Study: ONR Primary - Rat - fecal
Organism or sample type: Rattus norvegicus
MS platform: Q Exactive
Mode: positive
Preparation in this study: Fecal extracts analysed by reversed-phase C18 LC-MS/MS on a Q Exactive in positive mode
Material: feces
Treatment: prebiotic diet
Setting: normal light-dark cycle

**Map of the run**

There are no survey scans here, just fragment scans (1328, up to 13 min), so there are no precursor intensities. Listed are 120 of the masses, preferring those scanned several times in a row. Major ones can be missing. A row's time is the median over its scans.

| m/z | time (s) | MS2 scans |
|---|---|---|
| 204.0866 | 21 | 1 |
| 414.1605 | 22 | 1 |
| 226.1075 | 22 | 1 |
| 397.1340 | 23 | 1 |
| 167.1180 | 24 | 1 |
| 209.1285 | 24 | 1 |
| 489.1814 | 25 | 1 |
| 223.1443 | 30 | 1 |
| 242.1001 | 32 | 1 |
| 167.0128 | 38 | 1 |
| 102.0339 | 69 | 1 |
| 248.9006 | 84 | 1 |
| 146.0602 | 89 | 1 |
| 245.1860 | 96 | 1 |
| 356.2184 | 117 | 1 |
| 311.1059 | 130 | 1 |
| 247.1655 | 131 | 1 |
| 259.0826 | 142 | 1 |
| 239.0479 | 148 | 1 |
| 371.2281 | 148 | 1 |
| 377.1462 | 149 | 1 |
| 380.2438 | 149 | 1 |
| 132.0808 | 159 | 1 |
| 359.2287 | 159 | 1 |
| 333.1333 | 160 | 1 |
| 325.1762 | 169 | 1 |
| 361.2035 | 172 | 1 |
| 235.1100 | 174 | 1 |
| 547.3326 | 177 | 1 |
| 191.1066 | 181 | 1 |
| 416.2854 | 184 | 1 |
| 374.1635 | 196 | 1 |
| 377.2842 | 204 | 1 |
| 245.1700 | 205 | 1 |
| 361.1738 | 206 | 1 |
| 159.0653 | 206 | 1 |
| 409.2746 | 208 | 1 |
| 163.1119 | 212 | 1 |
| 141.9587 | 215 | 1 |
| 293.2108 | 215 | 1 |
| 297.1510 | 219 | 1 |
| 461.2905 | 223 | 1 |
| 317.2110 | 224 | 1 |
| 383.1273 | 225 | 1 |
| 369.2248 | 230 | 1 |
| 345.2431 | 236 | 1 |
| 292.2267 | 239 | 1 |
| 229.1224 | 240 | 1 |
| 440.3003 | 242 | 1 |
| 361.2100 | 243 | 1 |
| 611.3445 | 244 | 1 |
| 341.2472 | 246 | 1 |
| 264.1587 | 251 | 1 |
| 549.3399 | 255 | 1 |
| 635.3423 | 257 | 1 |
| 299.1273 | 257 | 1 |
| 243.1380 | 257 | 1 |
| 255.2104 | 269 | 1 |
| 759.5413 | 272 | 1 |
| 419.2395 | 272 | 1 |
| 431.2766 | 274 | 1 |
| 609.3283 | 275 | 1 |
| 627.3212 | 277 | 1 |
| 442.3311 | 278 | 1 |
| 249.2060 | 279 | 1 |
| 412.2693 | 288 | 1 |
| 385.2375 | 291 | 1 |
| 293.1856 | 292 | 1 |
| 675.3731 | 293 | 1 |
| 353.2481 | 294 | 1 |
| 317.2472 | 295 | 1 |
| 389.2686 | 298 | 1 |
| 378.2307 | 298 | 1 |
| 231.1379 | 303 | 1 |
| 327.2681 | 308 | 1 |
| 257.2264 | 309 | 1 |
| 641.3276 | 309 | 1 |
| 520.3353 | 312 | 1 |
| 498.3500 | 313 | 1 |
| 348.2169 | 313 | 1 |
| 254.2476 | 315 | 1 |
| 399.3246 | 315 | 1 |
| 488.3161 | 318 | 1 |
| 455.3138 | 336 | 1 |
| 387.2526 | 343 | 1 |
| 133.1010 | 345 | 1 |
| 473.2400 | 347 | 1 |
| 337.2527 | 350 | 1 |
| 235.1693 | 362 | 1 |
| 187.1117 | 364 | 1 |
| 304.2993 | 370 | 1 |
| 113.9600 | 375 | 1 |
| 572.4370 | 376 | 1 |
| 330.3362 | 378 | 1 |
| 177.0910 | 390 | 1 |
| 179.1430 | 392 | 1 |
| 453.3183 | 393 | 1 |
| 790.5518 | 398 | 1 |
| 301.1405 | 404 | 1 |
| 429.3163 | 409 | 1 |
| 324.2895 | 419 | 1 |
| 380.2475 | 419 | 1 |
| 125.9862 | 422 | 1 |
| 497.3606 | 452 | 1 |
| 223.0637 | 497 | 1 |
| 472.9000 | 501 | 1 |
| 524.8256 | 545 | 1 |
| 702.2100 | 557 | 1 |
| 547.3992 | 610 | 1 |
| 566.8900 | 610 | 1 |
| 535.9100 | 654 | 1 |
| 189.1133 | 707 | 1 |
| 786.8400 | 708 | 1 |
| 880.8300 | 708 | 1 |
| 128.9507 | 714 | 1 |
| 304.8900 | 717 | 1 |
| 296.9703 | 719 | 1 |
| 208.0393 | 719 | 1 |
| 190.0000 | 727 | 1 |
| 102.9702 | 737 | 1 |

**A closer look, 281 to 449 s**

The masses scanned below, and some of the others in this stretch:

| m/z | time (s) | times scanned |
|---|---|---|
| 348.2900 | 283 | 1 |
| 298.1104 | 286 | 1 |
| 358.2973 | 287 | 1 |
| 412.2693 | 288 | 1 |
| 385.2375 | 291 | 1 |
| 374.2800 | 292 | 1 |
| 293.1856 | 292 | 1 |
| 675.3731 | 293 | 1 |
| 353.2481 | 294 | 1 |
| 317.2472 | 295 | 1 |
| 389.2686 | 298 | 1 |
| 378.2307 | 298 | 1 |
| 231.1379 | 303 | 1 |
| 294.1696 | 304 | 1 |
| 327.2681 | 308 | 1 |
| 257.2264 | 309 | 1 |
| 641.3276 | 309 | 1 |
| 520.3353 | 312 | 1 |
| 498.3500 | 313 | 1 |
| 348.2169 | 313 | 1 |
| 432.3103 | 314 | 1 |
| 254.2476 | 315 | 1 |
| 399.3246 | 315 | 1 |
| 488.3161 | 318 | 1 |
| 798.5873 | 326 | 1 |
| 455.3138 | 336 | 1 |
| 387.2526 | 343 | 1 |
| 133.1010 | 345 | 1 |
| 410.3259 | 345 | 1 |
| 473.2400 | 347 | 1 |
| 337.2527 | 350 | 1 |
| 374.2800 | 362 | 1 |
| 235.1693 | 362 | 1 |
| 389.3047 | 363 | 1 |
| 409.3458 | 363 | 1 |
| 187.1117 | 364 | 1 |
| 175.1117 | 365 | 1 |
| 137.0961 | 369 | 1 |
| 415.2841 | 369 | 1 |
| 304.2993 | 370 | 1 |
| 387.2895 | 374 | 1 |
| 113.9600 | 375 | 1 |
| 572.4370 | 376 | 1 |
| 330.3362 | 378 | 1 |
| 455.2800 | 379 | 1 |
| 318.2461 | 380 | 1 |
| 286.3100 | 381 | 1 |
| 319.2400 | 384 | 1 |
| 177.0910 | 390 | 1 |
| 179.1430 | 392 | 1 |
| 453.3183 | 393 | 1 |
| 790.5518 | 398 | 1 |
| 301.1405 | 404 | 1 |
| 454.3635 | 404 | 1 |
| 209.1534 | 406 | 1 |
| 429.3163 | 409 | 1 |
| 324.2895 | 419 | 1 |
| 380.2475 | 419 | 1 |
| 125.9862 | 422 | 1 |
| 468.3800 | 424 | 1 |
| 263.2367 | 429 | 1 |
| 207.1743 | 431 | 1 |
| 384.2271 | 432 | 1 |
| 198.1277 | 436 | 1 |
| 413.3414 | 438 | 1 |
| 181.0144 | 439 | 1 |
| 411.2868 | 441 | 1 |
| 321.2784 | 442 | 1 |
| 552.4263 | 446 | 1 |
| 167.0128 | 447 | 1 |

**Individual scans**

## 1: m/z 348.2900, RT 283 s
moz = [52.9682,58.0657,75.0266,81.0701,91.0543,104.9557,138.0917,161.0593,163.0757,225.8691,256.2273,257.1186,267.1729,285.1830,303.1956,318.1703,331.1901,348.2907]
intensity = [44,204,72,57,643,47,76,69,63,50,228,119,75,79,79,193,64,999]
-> Likely formula C22H38NO2 ([M]+, ion C22H38NO2+). (p = 0.92).
Peak formulas, by exact mass: 58.0657: C3H8N+; 81.0701: C6H9+; 91.0543: C7H7+; 138.0917: C8H12NO+; 161.0593: C10H9O2+; 163.0757: C10H11O2+; 256.2273: C15H30NO2+ (loss of C7H8); 348.2907: C22H38NO2+ (precursor)
Chance of each structure for C22H38NO2 [M]+: 0.20 C[N+](C)(CCCCCCCCCCCCC(=O)O)Cc1ccccc1 (in silico); 0.07 Benzyl-(1-methoxycarbonyl-undecyl)-dimethyl-ammonium, CCCCCCCCCCC(C(=O)OC)[N+](C)(C)Cc1ccccc1; 0.73 none of these

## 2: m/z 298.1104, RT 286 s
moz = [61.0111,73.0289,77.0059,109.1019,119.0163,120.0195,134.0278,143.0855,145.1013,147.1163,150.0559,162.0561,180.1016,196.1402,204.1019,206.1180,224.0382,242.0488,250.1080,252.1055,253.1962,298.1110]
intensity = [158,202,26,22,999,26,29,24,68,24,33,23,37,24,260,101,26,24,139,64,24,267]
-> Formula only (level 4): C14H19NO4S, [M+H]+.
Peak formulas, by exact mass: 61.0111: C2H5S+; 73.0289: C3H5O2+; 119.0163: C4H7O2S+; 145.1013: C11H13+; 204.1019: C12H14NO2+ (loss of C2H6O2S); 206.1180: C12H16NO2+ (loss of C2H4O2S); 250.1080: C13H16NO4+ (loss of CH4S); 252.1055: C13H18NO2S+ (loss of CH2O2); 298.1110: C14H20NO4S+ (precursor)

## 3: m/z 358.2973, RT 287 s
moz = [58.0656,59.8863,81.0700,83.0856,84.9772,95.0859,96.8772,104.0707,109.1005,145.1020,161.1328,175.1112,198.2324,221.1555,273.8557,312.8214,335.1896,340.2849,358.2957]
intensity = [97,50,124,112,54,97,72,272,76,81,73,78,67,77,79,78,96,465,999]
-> Fragments with one fitting formula: 145.1020 C11H13+, 104.0707 C4H10NO2+, 95.0859 C7H11+, 83.0856 C6H11+, 81.0700 C6H9+, 58.0656 C3H8N+.

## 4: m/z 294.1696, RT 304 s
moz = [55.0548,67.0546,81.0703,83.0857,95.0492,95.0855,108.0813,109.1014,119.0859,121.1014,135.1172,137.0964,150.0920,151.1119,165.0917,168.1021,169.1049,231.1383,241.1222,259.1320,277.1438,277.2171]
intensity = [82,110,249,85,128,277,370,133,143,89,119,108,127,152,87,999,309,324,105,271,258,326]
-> Composition C16H24NO4+; not identified further. (p = 1.00).
Peak formulas, by exact mass: 55.0548: C4H7+; 67.0546: C5H7+; 81.0703: C6H9+; 83.0857: C6H11+; 95.0492: C6H7O+; 95.0855: C7H11+; 109.1014: C8H13+; 119.0859: C9H11+; 121.1014: C9H13+; 135.1172: C10H15+; 137.0964: C9H13O+; 150.0920: C9H12NO+; 151.1119: C10H15O+; 165.0917: C10H13O2+; 168.1021: C9H14NO2+; 231.1383: C15H19O2+ (loss of CH5NO2); 241.1222: C16H17O2+ (loss of 2 H2O + NH3); 259.1320: C16H19O3+ (loss of H2O + NH3); 277.1438: C16H21O4+ (loss of NH3)

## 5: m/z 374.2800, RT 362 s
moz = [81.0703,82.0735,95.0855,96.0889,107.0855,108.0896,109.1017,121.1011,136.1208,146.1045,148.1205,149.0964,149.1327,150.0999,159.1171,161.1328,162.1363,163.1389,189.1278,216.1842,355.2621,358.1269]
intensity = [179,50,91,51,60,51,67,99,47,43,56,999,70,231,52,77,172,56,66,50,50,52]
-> Fragments with one fitting formula: 161.1328 C12H17+, 159.1171 C12H15+, 149.1327 C11H17+, 149.0964 C10H13O+, 121.1011 C9H13+, 109.1017 C8H13+, 107.0855 C8H11+, 95.0855 C7H11+, 81.0703 C6H9+. Formula candidates: C22H36N3O2+ 0.21.

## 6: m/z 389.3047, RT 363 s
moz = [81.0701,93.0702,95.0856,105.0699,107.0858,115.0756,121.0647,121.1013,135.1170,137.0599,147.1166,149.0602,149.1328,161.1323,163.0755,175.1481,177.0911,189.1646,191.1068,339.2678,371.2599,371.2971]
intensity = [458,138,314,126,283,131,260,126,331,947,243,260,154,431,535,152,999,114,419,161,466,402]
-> Composition C25H41O3+; not identified further. (p = 1.00).
Peak formulas, by exact mass: 81.0701: C6H9+; 93.0702: C7H9+; 95.0856: C7H11+; 105.0699: C8H9+; 107.0858: C8H11+; 115.0756: C6H11O2+; 121.0647: C8H9O+; 121.1013: C9H13+; 135.1170: C10H15+; 137.0599: C8H9O2+; 147.1166: C11H15+; 149.0602: C9H9O2+; 149.1328: C11H17+; 161.1323: C12H17+; 163.0755: C10H11O2+; 175.1481: C13H19+; 177.0911: C11H13O2+; 189.1646: C14H21+; 191.1068: C12H15O2+; 339.2678: C24H35O+

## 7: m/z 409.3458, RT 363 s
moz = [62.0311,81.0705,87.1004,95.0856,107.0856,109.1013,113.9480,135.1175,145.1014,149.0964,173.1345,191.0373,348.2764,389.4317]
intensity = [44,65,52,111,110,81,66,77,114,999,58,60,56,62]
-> Tentatively CC(C)=CCCC(C)=CCCC(C)=CCCC1(C)CCc2cc(C)c(C)c(C)c2O1 or a related isomer (C29H44O, [M+H]+). (p = 0.50). Class: Prenol lipids.
Peak formulas, by exact mass: 81.0705: C6H9+; 95.0856: C7H11+; 107.0856: C8H11+; 109.1013: C8H13+; 135.1175: C10H15+; 145.1014: C11H13+; 149.0964: C10H13O+
Chance of each structure for C29H44O [M+H]+: 0.09 CC(C)=CCCC(C)=CCCC(C)=CCCC1(C)CCc2cc(C)c(C)c(C)c2O1; 0.08 CC(C)=CCCC(C)=CCCC(C)=CCCC1(C)CCc2c(C)c(C)cc(C)c2O1; 0.07 CC(C)=CCCC(C)=CCCC(C)=CCCC1CCc2c(C)c(C)c(C)c(C)c2O1; 0.06 CC(C)=CCCC(C)=CCCC(C)=CCCC1(C)CCc2c(C)cc(C)c(C)c2O1 (in silico); 0.04 CC(C)=CCCC(C)=CCCCC(C)=CCCC1(C)CCc2cc(C)cc(C)c2O1; 0.66 none of these

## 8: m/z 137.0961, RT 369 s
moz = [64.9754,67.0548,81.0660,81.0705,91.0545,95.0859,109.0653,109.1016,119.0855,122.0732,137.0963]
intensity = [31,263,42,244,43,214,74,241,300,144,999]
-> Composition C9H13O+; not identified further. (p = 1.00).
Peak formulas, by exact mass: 67.0548: C5H7+ (loss of C4H6O); 81.0705: C6H9+ (loss of C3H4O); 91.0545: C7H7+ (loss of C2H6O); 95.0859: C7H11+ (loss of C2H2O); 109.0653: C7H9O+ (loss of C2H4); 109.1016: C8H13+ (loss of CO); 119.0855: C9H11+ (loss of H2O); 122.0732: C8H10O+•; 137.0963: C9H13O+ (precursor)

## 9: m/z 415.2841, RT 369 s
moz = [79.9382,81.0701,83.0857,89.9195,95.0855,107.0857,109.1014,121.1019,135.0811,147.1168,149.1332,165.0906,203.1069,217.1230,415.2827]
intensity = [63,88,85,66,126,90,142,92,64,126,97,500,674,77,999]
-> Ion formula probably C26H39O4+. (p = 0.52).
Peak formulas, by exact mass: 81.0701: C6H9+; 83.0857: C6H11+; 95.0855: C7H11+; 107.0857: C8H11+; 109.1014: C8H13+; 121.1019: C9H13+; 135.0811: C9H11O+; 147.1168: C11H15+; 149.1332: C11H17+; 165.0906: C10H13O2+; 203.1069: C13H15O2+; 217.1230: C14H17O2+; 415.2827: C26H39O4+ (precursor)

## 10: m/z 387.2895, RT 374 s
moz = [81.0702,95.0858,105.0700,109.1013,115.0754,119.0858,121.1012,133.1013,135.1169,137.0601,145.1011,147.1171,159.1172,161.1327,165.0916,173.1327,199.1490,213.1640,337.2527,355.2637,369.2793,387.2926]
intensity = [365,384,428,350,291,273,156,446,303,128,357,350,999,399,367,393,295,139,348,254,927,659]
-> Level 3: C25H38O3 | [M+H]+ | 9-acetyl-17-hydroxy-10,14-dimethyl-20-oxahexacyclo[11.9.0.0<2,10>.0<4,9>.0<14, 19>.0<19,21>]docosane or isomer | CC(=O)C12CCCCC1CC1C3CC4OC45CC(O)CCC5(C)C3CCC12C.
Peak formulas, by exact mass: 81.0702: C6H9+; 95.0858: C7H11+; 105.0700: C8H9+; 109.1013: C8H13+; 119.0858: C9H11+; 121.1012: C9H13+; 133.1013: C10H13+; 135.1169: C10H15+; 145.1011: C11H13+; 147.1171: C11H15+; 159.1172: C12H15+; 161.1327: C12H17+; 173.1327: C13H17+; 199.1490: C15H19+; 213.1640: C16H21+; 369.2793: C25H37O2+ (loss of H2O); 387.2926: C25H39O3+ (precursor)

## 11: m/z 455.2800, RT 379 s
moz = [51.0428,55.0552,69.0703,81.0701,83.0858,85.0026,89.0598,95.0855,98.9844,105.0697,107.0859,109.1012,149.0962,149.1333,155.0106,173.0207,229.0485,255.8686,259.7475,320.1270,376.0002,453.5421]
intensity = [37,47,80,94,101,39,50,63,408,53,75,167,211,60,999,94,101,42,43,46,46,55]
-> Tentatively the lipid LPG O-15:1 (C21H43O8P, [M+H]+). (p = 0.51).
Peak formulas, by exact mass: 55.0552: C4H7+; 69.0703: C5H9+; 81.0701: C6H9+; 83.0858: C6H11+; 89.0598: C4H9O2+; 95.0855: C7H11+; 98.9844: H4O4P+; 105.0697: C8H9+; 107.0859: C8H11+; 109.1012: C8H13+; 149.0962: C10H13O+; 149.1333: C11H17+; 155.0106: C3H8O5P+; 173.0207: C3H10O6P+; 229.0485: C6H14O7P+

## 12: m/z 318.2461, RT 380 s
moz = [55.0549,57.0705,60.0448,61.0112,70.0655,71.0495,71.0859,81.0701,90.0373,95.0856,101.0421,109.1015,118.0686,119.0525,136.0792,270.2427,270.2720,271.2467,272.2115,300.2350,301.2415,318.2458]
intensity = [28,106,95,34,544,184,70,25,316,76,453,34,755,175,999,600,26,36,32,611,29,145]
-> Likely formula C17H35NO2S ([M+H]+, ion C17H36NO2S+). (p = 1.00).
Peak formulas, by exact mass: 57.0705: C4H9+; 60.0448: C2H6NO+; 70.0655: C4H8N+; 71.0495: C4H7O+; 71.0859: C5H11+; 90.0373: C3H8NS+; 95.0856: C7H11+; 101.0421: C5H9S+; 118.0686: C5H12NS+; 119.0525: C5H11OS+; 136.0792: C5H14NOS+; 270.2427: C16H32NO2+ (loss of CH4S); 300.2350: C17H34NOS+ (loss of H2O); 318.2458: C17H36NO2S+ (precursor)
Chance of each structure for C17H35NO2S [M+H]+: 0.23 N-(1-hydroxy-4-methylsulfanylbutan-2-yl)dodecanamide, CCCCCCCCCCCC(=O)NC(CO)CCSC; 0.77 none of these

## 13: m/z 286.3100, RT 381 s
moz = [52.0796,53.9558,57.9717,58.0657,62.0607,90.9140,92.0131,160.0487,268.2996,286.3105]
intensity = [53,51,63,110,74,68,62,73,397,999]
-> Tentatively the lipid SPB 18:0;O (C18H39NO, [M+H]+). (p = 0.51).
Peak formulas, by exact mass: 58.0657: C3H8N+; 62.0607: C2H8NO+; 268.2996: C18H38N+ (loss of H2O); 286.3105: C18H40NO+ (precursor)

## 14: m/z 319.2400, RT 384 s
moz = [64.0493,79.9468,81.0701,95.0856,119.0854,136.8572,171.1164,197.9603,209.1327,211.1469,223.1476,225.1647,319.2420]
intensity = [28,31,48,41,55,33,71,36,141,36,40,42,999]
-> Fragments with one fitting formula: 171.1164 C13H15+, 119.0854 C9H11+, 95.0856 C7H11+, 81.0701 C6H9+.

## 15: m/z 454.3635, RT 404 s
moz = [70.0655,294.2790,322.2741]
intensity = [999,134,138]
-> Composition C25H48N3O4+; not identified further. (p = 0.95).
Peak formulas, by exact mass: 70.0655: C4H8N+; 294.2790: C19H36NO+; 322.2741: C20H36NO2+

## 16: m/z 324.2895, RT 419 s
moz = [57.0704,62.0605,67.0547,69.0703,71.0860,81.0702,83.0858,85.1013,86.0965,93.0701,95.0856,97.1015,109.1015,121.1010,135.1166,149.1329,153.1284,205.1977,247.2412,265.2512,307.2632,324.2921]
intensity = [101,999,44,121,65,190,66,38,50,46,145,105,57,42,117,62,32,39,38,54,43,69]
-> NAE 18:2, C20H37NO2, [M+H]+; N-acylethanolamine by its class-specific fragments.
Peak formulas, by exact mass: 57.0704: C4H9+; 62.0605: C2H8NO+; 67.0547: C5H7+; 69.0703: C5H9+; 71.0860: C5H11+; 81.0702: C6H9+; 83.0858: C6H11+; 93.0701: C7H9+; 95.0856: C7H11+; 97.1015: C7H13+; 109.1015: C8H13+; 121.1010: C9H13+; 135.1166: C10H15+; 149.1329: C11H17+; 307.2632: C20H35O2+ (loss of NH3); 324.2921: C20H38NO2+ (precursor)

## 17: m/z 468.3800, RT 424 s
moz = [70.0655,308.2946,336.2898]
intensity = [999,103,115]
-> Composition C26H50N3O4+; not identified further. (p = 0.93).
Peak formulas, by exact mass: 70.0655: C4H8N+; 308.2946: C20H38NO+; 336.2898: C21H38NO2+

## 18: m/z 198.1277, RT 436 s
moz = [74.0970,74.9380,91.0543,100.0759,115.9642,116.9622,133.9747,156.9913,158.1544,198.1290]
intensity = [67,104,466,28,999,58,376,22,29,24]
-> Composition C14H16N+; not identified further. Some main peaks are unassigned, so the spectrum may be mixed.

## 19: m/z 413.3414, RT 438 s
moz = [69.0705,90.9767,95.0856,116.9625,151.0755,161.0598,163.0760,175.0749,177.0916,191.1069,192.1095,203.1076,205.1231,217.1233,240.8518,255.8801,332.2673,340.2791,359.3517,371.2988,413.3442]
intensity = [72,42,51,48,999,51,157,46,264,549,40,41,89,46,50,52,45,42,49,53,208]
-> Tentatively CC(C)=CCCC(C)CCCC(C)=CCCC1(C)CCc2cc(O)c(C)c(C)c2O1 or a related isomer (C28H44O2, [M+H]+). (p = 0.52). Class: Prenol lipids.
Peak formulas, by exact mass: 69.0705: C5H9+; 95.0856: C7H11+; 151.0755: C9H11O2+; 161.0598: C10H9O2+; 163.0760: C10H11O2+; 175.0749: C11H11O2+; 177.0916: C11H13O2+; 191.1069: C12H15O2+; 203.1076: C13H15O2+; 205.1231: C13H17O2+; 217.1233: C14H17O2+; 413.3442: C28H45O2+ (precursor)
Chance of each structure for C28H44O2 [M+H]+: 0.25 CC(C)=CCCC(C)CCCC(C)=CCCC1(C)CCc2cc(O)c(C)c(C)c2O1; 0.20 CC(=CCCC1(C)CCc2c(C)c(O)cc(C)c2O1)CCC=C(C)CCCC(C)C; 0.03 C=CC(C(C)CCC=C(C)CCCC(C)C)C1(C)CCc2c(C)c(O)cc(C)c2O1; 0.52 none of these

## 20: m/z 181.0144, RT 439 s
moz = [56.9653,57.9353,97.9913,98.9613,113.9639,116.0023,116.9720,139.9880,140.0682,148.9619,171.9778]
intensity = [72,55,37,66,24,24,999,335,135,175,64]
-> Reads as inorganic or metal-containing ion. (p = 0.80)

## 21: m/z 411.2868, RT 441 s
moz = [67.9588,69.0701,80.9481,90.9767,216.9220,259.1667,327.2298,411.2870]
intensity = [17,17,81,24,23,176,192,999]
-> Ion formula probably C25H40NaO3+. A better scan would help confirm this. (p = 0.79).
Peak formulas, by exact mass: 69.0701: C5H9+; 259.1667: C15H24NaO2+; 327.2298: C20H32NaO2+ (loss of C5H8O); 411.2870: C25H40NaO3+ (precursor)

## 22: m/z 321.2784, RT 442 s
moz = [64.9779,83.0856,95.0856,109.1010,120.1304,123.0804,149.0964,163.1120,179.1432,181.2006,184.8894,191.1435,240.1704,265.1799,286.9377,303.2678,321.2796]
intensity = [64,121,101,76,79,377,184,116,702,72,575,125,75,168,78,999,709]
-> Likely formula C21H36O2 ([M+H]+, ion C21H37O2+). (p = 0.83).
Peak formulas, by exact mass: 83.0856: C6H11+; 95.0856: C7H11+; 109.1010: C8H13+; 123.0804: C8H11O+; 149.0964: C10H13O+; 163.1120: C11H15O+; 179.1432: C12H19O+; 191.1435: C13H19O+; 303.2678: C21H35O+ (loss of H2O); 321.2796: C21H37O2+ (precursor)

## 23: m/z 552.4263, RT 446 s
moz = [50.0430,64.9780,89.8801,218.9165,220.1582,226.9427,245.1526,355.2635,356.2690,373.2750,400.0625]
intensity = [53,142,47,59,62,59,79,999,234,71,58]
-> Composition C32H58NO6+; not identified further. A better scan would help confirm this. Some main peaks are unassigned, so the spectrum may be mixed.

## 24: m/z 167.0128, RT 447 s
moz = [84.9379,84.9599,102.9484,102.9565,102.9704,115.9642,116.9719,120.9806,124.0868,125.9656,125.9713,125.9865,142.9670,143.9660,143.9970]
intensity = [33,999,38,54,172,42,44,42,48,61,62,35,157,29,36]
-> Reads as inorganic or metal-containing ion. (p = 0.80)

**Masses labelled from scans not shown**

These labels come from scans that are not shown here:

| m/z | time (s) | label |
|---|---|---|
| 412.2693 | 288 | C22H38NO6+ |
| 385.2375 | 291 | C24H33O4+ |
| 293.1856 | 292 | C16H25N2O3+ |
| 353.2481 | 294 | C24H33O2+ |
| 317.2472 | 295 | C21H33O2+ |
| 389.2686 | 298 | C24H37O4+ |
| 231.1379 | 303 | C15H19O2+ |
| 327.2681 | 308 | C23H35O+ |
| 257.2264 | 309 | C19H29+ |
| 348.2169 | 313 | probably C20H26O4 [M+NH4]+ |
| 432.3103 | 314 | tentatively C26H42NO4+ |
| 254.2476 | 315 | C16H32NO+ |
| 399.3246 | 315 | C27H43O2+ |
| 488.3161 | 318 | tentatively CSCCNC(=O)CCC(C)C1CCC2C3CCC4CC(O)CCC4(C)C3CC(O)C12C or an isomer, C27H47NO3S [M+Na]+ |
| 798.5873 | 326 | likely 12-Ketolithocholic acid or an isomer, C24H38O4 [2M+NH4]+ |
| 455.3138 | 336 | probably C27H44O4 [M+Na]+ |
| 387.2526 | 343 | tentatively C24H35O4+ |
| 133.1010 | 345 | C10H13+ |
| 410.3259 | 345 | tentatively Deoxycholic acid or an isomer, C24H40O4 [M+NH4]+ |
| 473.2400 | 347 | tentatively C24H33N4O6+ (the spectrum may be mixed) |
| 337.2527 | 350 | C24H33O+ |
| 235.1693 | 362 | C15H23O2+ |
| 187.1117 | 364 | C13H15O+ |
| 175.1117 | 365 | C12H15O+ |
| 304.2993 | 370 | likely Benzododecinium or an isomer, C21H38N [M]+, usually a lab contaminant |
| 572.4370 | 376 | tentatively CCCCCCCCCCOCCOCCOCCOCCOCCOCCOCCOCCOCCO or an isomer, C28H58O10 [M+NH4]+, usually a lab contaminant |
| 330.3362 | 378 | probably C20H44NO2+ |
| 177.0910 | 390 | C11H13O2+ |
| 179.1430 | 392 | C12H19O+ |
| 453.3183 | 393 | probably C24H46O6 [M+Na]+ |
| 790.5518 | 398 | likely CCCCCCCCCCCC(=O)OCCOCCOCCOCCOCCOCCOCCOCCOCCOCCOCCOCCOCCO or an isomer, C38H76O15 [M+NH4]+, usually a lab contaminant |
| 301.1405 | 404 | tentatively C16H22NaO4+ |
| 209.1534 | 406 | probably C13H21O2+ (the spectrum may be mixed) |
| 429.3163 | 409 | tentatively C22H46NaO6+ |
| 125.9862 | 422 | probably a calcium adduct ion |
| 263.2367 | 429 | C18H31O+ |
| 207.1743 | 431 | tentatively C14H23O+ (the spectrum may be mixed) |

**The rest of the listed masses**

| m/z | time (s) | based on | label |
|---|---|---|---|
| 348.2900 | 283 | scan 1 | probably C22H38NO2 [M]+ |
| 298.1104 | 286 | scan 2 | probably C14H19NO4S [M+H]+ |
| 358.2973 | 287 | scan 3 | unlabelled |
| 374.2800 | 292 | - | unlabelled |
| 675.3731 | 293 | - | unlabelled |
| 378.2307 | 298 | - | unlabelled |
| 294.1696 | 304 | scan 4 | C16H24NO4+ |
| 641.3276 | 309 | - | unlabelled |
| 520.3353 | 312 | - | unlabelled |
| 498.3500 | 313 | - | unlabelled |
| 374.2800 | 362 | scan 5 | unlabelled |
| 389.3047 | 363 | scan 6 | C25H41O3+ |
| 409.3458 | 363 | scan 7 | tentatively CC(C)=CCCC(C)=CCCC(C)=CCCC1(C)CCc2cc(C)c(C)c(C)c2O1 or an isomer, C29H44O [M+H]+ |
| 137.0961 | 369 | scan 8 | C9H13O+ |
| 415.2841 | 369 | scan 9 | tentatively C26H39O4+ |
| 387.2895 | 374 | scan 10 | tentatively 9-acetyl-17-hydroxy-10,14-dimethyl-20-oxahexacyclo[11.9.0.0<2,10>.0<4,9>.0<14, 19>.0<19,21>]docosane or an isomer, C25H38O3 [M+H]+ |
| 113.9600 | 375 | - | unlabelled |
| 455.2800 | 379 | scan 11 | tentatively LPG O-15:1, C21H43O8P [M+H]+ |
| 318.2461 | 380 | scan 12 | probably C17H35NO2S [M+H]+ |
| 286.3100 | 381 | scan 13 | tentatively SPB 18:0;O, C18H39NO [M+H]+ |
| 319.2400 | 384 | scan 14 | unlabelled |
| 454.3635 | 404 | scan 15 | C25H48N3O4+ |
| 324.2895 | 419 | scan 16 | NAE 18:2, C20H37NO2 [M+H]+ |
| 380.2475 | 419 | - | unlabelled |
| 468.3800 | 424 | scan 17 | C26H50N3O4+ |
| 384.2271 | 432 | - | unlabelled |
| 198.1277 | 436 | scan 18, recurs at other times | probably C14H16N+ (the spectrum may be mixed) (perhaps background, or a peak's tail) |
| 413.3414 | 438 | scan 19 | tentatively CC(C)=CCCC(C)CCCC(C)=CCCC1(C)CCc2cc(O)c(C)c(C)c2O1 or an isomer, C28H44O2 [M+H]+ |
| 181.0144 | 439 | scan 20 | probably an inorganic or metal-containing ion |
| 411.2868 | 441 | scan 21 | tentatively C25H40NaO3+ |
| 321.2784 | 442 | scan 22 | probably C21H36O2 [M+H]+ |
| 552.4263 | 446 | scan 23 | probably C32H58NO6+ (the spectrum may be mixed) |
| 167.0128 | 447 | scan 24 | probably an inorganic or metal-containing ion |